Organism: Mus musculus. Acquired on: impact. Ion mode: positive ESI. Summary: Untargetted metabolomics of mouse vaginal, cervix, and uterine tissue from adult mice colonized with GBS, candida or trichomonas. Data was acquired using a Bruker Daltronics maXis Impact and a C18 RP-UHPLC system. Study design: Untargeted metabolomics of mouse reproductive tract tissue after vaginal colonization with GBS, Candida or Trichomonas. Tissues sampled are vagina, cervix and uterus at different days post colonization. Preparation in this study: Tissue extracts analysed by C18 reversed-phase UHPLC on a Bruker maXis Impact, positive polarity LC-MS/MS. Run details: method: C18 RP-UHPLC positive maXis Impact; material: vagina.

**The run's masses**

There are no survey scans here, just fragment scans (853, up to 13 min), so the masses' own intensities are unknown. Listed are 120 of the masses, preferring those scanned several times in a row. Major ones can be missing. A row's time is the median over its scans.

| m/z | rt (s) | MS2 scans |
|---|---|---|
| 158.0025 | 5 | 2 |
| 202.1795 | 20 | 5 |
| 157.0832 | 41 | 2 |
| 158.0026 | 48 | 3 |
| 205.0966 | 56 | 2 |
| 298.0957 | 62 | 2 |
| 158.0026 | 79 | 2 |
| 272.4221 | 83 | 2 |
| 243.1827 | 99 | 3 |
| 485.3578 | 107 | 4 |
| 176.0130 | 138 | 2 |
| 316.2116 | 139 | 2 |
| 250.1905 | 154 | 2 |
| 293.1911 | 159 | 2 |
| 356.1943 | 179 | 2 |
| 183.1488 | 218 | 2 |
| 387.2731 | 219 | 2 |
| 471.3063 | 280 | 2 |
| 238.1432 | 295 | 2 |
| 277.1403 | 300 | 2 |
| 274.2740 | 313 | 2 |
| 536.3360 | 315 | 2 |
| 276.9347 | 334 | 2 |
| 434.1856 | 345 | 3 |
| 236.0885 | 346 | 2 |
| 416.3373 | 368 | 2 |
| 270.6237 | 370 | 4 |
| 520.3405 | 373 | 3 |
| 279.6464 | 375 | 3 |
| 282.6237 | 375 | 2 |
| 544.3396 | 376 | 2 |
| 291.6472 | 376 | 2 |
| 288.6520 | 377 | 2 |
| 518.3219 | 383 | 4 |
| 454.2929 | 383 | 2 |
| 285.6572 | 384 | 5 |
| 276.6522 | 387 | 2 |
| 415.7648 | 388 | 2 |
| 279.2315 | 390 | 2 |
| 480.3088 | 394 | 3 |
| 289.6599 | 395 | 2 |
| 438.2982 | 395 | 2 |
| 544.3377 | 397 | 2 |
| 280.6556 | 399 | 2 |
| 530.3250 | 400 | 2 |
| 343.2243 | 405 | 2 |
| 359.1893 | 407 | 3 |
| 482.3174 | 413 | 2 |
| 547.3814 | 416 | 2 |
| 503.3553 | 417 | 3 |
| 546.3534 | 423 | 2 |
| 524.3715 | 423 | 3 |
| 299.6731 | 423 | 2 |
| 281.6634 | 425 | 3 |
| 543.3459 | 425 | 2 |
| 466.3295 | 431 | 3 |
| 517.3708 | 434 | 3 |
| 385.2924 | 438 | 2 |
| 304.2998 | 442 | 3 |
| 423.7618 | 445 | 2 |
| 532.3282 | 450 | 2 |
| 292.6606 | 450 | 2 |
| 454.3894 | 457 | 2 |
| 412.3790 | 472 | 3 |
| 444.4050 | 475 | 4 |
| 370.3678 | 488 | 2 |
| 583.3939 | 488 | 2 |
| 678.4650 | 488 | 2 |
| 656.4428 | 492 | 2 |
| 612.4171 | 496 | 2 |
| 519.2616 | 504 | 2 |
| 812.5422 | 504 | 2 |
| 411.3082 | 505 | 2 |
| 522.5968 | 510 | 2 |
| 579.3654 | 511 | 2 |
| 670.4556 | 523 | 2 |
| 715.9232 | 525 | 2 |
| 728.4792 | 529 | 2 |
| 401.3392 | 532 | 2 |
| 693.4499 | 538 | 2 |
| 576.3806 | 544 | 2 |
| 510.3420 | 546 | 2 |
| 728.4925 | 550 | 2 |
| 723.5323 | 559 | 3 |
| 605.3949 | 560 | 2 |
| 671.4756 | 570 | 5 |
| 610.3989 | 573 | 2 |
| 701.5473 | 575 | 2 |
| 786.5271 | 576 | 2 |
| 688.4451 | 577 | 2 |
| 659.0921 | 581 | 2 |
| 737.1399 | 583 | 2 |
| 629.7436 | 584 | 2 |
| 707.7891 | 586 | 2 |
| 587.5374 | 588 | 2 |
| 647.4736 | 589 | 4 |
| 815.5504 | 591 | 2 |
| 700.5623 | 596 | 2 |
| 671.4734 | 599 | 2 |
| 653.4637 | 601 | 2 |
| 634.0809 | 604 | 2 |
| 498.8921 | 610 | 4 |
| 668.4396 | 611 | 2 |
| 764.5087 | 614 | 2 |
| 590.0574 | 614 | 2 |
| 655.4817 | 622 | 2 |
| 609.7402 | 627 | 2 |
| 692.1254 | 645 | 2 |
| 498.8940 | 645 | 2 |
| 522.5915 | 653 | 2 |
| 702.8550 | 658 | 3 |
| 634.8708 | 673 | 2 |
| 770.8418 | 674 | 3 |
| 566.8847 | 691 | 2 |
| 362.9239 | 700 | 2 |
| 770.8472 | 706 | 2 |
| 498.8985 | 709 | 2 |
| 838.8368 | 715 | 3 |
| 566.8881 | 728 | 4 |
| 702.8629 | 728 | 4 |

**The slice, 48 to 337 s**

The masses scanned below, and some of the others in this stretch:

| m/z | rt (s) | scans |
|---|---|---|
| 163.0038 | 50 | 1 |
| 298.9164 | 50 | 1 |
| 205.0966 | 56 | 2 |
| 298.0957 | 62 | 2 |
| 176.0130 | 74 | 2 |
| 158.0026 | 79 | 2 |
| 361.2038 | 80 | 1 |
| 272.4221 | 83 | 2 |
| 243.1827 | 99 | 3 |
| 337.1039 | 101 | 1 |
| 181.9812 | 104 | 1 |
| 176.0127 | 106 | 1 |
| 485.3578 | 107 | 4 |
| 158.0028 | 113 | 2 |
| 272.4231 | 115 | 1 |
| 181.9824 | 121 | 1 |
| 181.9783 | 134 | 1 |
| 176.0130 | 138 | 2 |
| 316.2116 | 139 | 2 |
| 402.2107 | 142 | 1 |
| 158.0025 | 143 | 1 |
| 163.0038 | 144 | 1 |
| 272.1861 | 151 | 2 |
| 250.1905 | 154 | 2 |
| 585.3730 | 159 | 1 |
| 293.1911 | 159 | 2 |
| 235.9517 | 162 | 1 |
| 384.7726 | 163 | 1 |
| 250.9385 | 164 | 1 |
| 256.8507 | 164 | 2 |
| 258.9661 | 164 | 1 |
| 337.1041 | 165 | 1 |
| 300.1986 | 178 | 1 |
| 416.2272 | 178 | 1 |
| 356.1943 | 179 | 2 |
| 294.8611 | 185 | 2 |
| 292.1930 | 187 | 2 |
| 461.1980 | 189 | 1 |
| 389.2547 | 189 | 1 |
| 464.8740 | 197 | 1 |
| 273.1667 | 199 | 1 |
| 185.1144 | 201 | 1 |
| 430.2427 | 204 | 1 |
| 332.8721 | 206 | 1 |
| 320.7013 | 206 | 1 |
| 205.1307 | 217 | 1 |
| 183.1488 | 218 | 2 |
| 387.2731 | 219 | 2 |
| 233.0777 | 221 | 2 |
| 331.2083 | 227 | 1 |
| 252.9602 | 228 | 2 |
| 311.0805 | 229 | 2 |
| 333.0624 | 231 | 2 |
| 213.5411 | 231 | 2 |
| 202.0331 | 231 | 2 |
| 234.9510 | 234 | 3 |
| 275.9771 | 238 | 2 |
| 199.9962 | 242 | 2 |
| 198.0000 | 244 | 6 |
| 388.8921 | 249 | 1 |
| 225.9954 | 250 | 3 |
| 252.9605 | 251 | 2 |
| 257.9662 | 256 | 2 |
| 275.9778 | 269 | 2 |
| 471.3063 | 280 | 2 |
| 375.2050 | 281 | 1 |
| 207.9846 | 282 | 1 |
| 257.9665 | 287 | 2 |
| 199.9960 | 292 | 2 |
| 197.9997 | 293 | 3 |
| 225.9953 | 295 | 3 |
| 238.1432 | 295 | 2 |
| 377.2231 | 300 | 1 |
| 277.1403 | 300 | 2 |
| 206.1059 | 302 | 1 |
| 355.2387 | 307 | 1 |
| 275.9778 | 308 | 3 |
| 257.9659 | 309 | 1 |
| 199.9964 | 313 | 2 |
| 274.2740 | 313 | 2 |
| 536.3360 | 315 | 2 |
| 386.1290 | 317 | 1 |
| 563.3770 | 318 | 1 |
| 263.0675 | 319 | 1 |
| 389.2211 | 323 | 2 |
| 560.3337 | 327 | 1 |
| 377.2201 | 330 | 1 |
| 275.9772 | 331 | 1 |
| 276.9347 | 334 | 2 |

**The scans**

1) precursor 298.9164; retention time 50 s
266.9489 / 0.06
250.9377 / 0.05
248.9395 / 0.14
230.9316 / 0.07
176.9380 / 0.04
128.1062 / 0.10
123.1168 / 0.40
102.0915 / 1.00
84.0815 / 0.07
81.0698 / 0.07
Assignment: Low-mass fragments fit 81.0698 C6H9+.

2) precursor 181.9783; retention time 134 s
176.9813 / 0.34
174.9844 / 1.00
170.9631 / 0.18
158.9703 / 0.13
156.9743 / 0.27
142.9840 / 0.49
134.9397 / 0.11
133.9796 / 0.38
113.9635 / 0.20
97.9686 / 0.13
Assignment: Likely inorganic or metal-containing ion.

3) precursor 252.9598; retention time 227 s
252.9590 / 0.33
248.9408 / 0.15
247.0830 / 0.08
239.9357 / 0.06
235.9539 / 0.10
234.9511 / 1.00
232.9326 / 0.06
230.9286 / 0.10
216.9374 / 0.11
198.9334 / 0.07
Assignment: Likely inorganic or metal-containing ion.

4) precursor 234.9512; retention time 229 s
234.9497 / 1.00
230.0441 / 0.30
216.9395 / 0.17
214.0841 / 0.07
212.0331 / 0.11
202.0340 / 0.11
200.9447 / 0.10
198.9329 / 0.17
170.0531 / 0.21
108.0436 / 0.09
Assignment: Likely inorganic or metal-containing ion. A better scan would help confirm this.

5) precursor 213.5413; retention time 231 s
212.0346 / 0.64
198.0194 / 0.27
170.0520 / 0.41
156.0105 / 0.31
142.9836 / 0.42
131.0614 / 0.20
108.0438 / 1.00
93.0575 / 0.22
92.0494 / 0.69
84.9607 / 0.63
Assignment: No confident match or formula.

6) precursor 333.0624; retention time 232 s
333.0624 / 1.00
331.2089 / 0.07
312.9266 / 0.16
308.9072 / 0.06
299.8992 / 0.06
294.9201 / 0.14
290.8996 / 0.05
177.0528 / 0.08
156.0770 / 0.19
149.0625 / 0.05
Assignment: Ion formula C12H14N4NaO4S+; adduct and structure open. This ion alone may not settle the call.

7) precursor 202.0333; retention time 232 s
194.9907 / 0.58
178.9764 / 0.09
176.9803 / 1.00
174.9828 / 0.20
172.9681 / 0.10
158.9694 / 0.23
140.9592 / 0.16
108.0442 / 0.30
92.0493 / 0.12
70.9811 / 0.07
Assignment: Likely inorganic or metal-containing ion.

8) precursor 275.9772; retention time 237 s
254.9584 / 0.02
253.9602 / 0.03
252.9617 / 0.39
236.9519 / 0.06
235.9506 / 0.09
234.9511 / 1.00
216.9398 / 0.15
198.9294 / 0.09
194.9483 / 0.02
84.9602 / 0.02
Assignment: Likely inorganic or metal-containing ion.

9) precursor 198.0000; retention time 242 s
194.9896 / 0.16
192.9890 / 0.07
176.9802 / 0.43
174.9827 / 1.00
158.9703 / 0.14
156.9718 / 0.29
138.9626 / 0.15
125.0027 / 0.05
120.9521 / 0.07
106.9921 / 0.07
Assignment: Likely inorganic or metal-containing ion.

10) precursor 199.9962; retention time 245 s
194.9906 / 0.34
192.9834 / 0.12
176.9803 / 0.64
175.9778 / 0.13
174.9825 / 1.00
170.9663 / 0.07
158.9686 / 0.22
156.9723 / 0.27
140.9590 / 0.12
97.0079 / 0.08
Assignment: Likely inorganic or metal-containing ion.

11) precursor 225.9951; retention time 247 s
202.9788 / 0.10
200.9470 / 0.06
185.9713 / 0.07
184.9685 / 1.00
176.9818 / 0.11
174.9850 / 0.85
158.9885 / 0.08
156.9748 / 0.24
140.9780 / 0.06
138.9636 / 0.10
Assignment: Likely inorganic or metal-containing ion.

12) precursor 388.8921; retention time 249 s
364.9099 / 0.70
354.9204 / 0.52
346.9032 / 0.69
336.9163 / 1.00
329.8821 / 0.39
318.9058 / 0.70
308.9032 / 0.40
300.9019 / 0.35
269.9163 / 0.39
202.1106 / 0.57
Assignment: Likely inorganic or metal-containing ion. A better scan would help confirm this.

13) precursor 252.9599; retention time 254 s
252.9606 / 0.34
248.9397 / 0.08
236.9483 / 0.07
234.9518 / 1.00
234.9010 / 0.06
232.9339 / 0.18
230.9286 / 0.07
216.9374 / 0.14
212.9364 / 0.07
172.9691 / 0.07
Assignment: Likely inorganic or metal-containing ion.

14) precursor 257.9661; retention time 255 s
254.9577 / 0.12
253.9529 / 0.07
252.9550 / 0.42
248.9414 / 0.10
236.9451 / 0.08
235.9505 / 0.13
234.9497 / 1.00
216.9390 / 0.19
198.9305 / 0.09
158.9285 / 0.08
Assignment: Likely inorganic or metal-containing ion.

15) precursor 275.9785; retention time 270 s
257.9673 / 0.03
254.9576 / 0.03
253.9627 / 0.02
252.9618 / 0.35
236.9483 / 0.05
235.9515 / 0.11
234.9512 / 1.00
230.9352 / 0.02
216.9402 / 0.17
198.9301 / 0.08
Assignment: Likely inorganic or metal-containing ion.

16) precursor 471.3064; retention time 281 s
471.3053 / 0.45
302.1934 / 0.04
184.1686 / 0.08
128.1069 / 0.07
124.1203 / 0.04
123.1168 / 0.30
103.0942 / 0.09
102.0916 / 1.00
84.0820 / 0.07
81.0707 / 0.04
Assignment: Tentative composition C24H43N2O7+. A better scan would help confirm this.
Peaks: 102.0916 = C5H12NO+; 123.1168 = C9H15+; 128.1069 = C7H14NO+; 184.1686 = C11H22NO+; 471.3053 = C24H43N2O7+ (precursor)

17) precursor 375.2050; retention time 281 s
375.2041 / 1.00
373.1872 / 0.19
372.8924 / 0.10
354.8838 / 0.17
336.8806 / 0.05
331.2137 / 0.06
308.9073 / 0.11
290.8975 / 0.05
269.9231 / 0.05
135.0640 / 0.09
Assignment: Ion formula C22H28N2NaO2+; adduct and structure open. This ion alone may not settle the call.

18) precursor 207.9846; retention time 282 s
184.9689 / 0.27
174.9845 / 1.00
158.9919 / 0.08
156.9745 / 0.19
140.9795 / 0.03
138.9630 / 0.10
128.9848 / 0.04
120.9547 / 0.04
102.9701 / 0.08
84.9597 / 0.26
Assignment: Likely inorganic or metal-containing ion.

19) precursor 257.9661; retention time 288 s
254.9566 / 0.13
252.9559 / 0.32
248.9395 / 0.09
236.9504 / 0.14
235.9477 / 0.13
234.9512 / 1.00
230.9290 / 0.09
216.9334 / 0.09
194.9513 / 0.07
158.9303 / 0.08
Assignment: Likely inorganic or metal-containing ion.

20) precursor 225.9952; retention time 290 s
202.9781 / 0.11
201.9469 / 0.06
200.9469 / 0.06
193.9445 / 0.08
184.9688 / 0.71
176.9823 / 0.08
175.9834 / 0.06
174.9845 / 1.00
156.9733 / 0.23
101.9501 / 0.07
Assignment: Likely inorganic or metal-containing ion.

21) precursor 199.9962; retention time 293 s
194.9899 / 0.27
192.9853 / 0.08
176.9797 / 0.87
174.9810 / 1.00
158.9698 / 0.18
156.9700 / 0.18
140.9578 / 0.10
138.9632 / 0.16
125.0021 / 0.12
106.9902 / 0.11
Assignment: Likely inorganic or metal-containing ion.

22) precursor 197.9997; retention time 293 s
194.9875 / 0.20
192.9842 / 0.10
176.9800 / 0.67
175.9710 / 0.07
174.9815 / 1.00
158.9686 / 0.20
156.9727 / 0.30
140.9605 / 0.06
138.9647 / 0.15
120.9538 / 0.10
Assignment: Likely inorganic or metal-containing ion.

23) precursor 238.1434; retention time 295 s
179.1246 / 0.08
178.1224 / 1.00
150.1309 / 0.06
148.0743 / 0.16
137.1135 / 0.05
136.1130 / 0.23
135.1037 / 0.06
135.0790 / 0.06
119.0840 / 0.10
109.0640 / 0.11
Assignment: Ion C13H20NO3+, likely [M+H]+ of C13H19NO3; structure open. A better scan would help confirm this.
Peaks: 109.0640 = C7H9O+; 178.1224 = C11H16NO+

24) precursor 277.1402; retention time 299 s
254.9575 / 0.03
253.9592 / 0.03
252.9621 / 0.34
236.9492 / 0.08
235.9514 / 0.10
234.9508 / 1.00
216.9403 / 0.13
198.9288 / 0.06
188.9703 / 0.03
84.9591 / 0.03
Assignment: Likely inorganic or metal-containing ion.

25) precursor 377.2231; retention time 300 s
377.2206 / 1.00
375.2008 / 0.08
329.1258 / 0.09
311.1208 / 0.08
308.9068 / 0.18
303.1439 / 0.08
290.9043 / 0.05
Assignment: Tentative composition C24H29N2O2+. A better scan would help confirm this.

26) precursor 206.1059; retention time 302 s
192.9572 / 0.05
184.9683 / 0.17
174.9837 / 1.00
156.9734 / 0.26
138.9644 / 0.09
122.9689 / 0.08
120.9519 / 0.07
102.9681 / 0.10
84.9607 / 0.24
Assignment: Likely inorganic or metal-containing ion.

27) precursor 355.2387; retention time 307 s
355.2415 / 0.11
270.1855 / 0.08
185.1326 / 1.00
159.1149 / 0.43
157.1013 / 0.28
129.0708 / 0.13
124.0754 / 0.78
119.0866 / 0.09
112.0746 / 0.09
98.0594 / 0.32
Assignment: Tentative composition C22H31N2O2+.
Peaks: 98.0594 = C5H8NO+; 112.0746 = C6H10NO+; 124.0754 = C7H10NO+; 157.1013 = C12H13+; 185.1326 = C14H17+; 270.1855 = C18H24NO+; 355.2415 = C22H31N2O2+ (precursor)

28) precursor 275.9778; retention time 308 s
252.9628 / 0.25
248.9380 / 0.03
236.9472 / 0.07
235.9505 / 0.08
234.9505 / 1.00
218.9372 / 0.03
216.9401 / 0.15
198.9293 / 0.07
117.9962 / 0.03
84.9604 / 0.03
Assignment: Likely inorganic or metal-containing ion.

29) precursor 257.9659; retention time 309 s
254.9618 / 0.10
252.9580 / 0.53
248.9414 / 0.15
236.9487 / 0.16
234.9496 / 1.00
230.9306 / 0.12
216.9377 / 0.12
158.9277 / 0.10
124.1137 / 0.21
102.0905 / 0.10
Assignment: Likely inorganic or metal-containing ion.

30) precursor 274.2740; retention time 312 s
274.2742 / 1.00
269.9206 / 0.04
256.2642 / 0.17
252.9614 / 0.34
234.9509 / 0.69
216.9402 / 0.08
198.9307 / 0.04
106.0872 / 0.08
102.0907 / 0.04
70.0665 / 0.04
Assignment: Ion formula C16H36NO2+; adduct and structure open.

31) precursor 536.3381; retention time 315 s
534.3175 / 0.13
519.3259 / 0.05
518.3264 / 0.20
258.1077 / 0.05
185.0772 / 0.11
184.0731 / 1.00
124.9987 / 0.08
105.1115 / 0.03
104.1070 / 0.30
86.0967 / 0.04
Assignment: Losses from the precursor: H2O to 518.3264. Low-mass fragments fit 104.1070 C5H14NO+.

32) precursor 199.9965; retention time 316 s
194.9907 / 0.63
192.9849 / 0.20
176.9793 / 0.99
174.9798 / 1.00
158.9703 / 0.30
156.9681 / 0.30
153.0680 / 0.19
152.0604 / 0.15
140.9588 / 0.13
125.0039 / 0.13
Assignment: Likely inorganic or metal-containing ion.

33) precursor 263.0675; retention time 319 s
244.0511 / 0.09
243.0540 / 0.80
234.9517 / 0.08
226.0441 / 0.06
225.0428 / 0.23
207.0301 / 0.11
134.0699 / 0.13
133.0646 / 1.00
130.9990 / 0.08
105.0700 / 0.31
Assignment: Ion C15H12NaO3+, likely [M+Na]+ of C15H12O3; structure open. This ion alone may not settle the call.
Peaks: 105.0700 = C8H9+; 133.0646 = C9H9O+

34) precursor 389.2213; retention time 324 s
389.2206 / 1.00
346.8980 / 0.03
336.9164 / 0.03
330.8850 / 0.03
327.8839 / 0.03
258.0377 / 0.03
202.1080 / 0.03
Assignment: Tentative composition C23H30N2NaO2+. A better scan would help confirm this.

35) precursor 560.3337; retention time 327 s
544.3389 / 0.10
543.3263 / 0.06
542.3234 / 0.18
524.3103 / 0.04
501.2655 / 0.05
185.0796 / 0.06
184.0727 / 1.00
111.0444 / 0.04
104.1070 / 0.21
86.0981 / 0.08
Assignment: Probably LPC 20:4;O, C28H50NO8P, as [M+H]+.
Peaks: 104.1070 = C5H14NO+; 184.0727 = C5H15NO4P+; 542.3234 = C28H49NO7P+

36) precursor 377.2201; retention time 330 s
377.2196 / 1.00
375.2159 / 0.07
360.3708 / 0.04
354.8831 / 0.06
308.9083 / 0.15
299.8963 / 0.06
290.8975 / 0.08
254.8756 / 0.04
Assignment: Ion formula C22H30N2NaO2+; adduct and structure open. This ion alone may not settle the call.

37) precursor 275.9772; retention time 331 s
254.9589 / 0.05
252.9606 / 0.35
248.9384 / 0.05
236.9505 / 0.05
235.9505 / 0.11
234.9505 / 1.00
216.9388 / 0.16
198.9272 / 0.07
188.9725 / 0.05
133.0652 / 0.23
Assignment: Likely inorganic or metal-containing ion.

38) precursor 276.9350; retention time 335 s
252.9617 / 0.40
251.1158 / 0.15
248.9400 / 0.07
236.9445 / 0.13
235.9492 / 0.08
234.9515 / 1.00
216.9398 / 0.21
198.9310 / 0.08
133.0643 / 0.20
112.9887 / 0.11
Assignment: Likely inorganic or metal-containing ion.

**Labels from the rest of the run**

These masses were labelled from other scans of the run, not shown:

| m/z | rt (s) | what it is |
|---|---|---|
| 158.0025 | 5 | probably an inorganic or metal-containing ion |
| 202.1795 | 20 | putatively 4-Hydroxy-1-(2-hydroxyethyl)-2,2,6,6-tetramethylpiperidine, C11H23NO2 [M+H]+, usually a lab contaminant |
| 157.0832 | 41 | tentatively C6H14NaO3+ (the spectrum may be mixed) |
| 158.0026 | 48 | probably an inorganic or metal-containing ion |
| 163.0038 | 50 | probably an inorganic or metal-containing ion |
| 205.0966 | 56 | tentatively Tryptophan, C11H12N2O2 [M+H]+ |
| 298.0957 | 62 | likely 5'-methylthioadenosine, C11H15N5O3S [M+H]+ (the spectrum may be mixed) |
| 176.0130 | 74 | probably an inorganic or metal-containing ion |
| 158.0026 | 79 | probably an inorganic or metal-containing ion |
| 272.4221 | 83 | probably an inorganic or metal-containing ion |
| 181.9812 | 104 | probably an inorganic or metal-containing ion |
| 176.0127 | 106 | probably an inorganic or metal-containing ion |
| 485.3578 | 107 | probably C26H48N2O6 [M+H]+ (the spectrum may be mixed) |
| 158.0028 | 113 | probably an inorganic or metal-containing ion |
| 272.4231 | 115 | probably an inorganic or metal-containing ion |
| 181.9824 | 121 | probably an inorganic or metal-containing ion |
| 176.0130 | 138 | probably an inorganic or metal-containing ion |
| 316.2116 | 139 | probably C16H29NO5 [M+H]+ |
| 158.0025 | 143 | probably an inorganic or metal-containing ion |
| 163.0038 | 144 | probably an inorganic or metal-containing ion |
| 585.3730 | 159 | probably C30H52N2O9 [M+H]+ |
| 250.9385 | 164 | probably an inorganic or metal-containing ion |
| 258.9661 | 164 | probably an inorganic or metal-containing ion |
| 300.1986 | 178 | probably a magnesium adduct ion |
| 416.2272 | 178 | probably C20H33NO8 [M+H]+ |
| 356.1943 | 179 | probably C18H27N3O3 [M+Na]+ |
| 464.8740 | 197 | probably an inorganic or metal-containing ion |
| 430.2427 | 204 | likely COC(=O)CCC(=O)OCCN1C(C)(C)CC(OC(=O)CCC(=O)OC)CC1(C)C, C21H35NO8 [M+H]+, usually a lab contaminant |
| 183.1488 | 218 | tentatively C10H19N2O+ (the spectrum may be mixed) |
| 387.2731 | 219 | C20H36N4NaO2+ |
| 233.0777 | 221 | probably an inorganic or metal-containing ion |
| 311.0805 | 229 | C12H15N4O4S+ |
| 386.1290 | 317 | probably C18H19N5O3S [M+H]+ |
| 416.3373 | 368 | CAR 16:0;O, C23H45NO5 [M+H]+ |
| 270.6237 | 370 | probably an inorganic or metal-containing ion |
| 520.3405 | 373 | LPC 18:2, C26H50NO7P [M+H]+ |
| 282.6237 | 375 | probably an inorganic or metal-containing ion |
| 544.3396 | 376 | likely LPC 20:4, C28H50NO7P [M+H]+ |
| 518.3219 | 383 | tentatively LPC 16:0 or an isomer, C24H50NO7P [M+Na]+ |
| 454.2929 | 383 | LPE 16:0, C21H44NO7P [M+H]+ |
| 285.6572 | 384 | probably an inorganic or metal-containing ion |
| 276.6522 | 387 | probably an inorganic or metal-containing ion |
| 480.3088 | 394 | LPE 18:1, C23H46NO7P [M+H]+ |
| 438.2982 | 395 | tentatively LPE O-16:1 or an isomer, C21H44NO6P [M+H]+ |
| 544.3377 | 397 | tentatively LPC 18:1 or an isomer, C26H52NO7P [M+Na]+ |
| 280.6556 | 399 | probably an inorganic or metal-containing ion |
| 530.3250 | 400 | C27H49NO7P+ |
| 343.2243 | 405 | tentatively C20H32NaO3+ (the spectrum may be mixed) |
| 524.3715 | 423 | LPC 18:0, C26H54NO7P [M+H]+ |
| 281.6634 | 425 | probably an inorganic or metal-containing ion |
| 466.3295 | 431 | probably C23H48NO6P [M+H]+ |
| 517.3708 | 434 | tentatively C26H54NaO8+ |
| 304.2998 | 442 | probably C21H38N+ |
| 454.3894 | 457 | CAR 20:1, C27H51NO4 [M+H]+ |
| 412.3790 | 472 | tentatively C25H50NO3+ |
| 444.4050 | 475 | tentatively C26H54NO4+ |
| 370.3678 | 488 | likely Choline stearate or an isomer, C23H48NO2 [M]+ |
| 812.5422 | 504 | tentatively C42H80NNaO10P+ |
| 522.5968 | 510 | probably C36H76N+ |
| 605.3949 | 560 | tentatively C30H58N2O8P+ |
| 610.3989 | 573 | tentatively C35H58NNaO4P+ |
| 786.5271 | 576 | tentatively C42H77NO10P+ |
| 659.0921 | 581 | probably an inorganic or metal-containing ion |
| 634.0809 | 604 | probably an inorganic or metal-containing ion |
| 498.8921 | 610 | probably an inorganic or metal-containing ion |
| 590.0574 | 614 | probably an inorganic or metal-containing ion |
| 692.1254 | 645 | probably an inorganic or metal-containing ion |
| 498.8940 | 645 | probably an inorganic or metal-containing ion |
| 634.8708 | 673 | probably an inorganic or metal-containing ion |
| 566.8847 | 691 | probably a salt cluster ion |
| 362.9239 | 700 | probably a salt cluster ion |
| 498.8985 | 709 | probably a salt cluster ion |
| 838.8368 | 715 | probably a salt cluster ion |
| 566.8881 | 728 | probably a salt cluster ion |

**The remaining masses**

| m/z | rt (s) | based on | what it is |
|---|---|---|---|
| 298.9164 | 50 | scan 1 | unknown |
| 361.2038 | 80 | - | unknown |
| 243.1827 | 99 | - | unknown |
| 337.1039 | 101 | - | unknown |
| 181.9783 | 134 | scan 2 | probably an inorganic or metal-containing ion |
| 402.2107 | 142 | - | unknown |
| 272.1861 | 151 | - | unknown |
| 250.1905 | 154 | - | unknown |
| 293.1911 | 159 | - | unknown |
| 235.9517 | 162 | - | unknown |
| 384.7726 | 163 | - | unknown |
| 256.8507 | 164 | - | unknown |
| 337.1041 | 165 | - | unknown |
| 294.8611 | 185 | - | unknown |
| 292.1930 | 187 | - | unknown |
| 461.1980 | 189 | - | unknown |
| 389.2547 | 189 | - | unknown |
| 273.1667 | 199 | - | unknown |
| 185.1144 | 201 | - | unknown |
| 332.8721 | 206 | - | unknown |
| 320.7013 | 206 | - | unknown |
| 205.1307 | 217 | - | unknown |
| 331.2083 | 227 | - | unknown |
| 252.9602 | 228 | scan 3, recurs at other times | probably an inorganic or metal-containing ion (perhaps background, or a peak's tail) |
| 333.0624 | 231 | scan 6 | probably C12H14N4NaO4S+ |
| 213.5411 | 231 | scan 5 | unknown |
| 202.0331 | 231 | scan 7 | probably an inorganic or metal-containing ion |
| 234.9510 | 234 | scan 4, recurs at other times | probably an inorganic or metal-containing ion (perhaps background, or a peak's tail) |
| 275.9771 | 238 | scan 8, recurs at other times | probably an inorganic or metal-containing ion (perhaps background, or a peak's tail) |
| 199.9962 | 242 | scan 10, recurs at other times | probably an inorganic or metal-containing ion (perhaps background, or a peak's tail) |
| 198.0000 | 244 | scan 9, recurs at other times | probably an inorganic or metal-containing ion (perhaps background, or a peak's tail) |
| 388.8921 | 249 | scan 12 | probably an inorganic or metal-containing ion |
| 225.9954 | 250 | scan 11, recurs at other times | probably an inorganic or metal-containing ion (perhaps background, or a peak's tail) |
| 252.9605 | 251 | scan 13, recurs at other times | probably an inorganic or metal-containing ion (perhaps background, or a peak's tail) |
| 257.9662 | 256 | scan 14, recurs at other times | probably an inorganic or metal-containing ion (perhaps background, or a peak's tail) |
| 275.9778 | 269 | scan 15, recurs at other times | probably an inorganic or metal-containing ion (perhaps background, or a peak's tail) |
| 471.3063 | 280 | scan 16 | tentatively C24H43N2O7+ |
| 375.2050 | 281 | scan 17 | probably C22H28N2NaO2+ |
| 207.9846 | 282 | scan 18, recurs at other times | probably an inorganic or metal-containing ion (perhaps background, or a peak's tail) |
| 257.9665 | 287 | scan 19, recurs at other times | probably an inorganic or metal-containing ion (perhaps background, or a peak's tail) |
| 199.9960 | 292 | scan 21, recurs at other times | probably an inorganic or metal-containing ion (perhaps background, or a peak's tail) |
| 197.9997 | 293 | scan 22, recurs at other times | probably an inorganic or metal-containing ion (perhaps background, or a peak's tail) |
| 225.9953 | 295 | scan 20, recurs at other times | probably an inorganic or metal-containing ion (perhaps background, or a peak's tail) |
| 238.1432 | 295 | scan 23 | probably C13H19NO3 [M+H]+ |
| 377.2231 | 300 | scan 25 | tentatively C24H29N2O2+ |
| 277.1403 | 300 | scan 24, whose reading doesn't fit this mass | unknown |
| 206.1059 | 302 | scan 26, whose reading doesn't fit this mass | unknown |
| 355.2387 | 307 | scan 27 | tentatively C22H31N2O2+ |
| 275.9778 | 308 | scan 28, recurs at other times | probably an inorganic or metal-containing ion (perhaps background, or a peak's tail) |
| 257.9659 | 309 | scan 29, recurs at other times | probably an inorganic or metal-containing ion (perhaps background, or a peak's tail) |
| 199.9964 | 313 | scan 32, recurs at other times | probably an inorganic or metal-containing ion (perhaps background, or a peak's tail) |
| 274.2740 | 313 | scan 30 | probably C16H36NO2+ |
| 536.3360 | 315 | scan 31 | unknown |
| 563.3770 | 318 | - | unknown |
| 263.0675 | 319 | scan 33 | probably C15H12O3 [M+Na]+ |
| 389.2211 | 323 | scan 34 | tentatively C23H30N2NaO2+ |
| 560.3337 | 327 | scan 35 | likely LPC 20:4;O, C28H50NO8P [M+H]+ |
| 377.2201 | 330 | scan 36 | probably C22H30N2NaO2+ |
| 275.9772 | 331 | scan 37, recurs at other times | probably an inorganic or metal-containing ion (perhaps background, or a peak's tail) |
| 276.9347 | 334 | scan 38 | probably an inorganic or metal-containing ion |
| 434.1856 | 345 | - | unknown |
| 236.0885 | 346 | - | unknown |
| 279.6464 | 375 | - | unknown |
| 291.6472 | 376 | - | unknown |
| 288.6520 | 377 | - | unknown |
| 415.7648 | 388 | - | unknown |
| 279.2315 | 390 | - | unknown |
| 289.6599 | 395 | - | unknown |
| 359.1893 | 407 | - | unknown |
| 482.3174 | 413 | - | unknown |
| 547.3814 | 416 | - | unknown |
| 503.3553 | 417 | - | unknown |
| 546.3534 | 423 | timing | probably [M+Na]+ of the molecule that gives 524.3715 (LPC 18:0) |
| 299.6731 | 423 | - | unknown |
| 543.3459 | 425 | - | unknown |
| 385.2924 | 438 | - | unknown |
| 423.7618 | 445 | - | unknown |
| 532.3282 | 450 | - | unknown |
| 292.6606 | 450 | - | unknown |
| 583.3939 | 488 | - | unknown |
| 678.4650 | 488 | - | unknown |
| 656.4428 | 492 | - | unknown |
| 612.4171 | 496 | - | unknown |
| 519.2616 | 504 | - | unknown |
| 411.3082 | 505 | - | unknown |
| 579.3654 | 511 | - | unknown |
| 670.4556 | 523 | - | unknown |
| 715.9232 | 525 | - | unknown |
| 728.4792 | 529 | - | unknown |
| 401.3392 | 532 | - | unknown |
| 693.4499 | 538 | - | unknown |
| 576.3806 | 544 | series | likely an ethoxylated polymer, one of a series with steps of C2H4O |
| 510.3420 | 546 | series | likely an ethoxylated polymer, one of a series with steps of C2H4O |
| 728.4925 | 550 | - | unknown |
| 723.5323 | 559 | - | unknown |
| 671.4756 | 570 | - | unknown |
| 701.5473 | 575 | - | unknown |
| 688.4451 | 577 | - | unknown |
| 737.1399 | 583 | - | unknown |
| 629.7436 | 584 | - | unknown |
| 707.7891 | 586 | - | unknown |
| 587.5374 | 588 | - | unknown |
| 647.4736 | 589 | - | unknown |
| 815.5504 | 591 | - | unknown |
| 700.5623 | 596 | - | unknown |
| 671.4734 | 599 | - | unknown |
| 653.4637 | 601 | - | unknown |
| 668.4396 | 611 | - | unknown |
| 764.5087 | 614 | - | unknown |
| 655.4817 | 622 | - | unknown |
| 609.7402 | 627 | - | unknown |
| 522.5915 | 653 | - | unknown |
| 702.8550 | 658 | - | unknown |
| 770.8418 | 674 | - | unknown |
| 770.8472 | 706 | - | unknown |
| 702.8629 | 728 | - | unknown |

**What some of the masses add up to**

- At 423 s, 2 masses probably come from one molecule, LPC 18:0 (C26H54NO7P): 524.3715 [M+H]+ and 546.3534 [M+Na]+.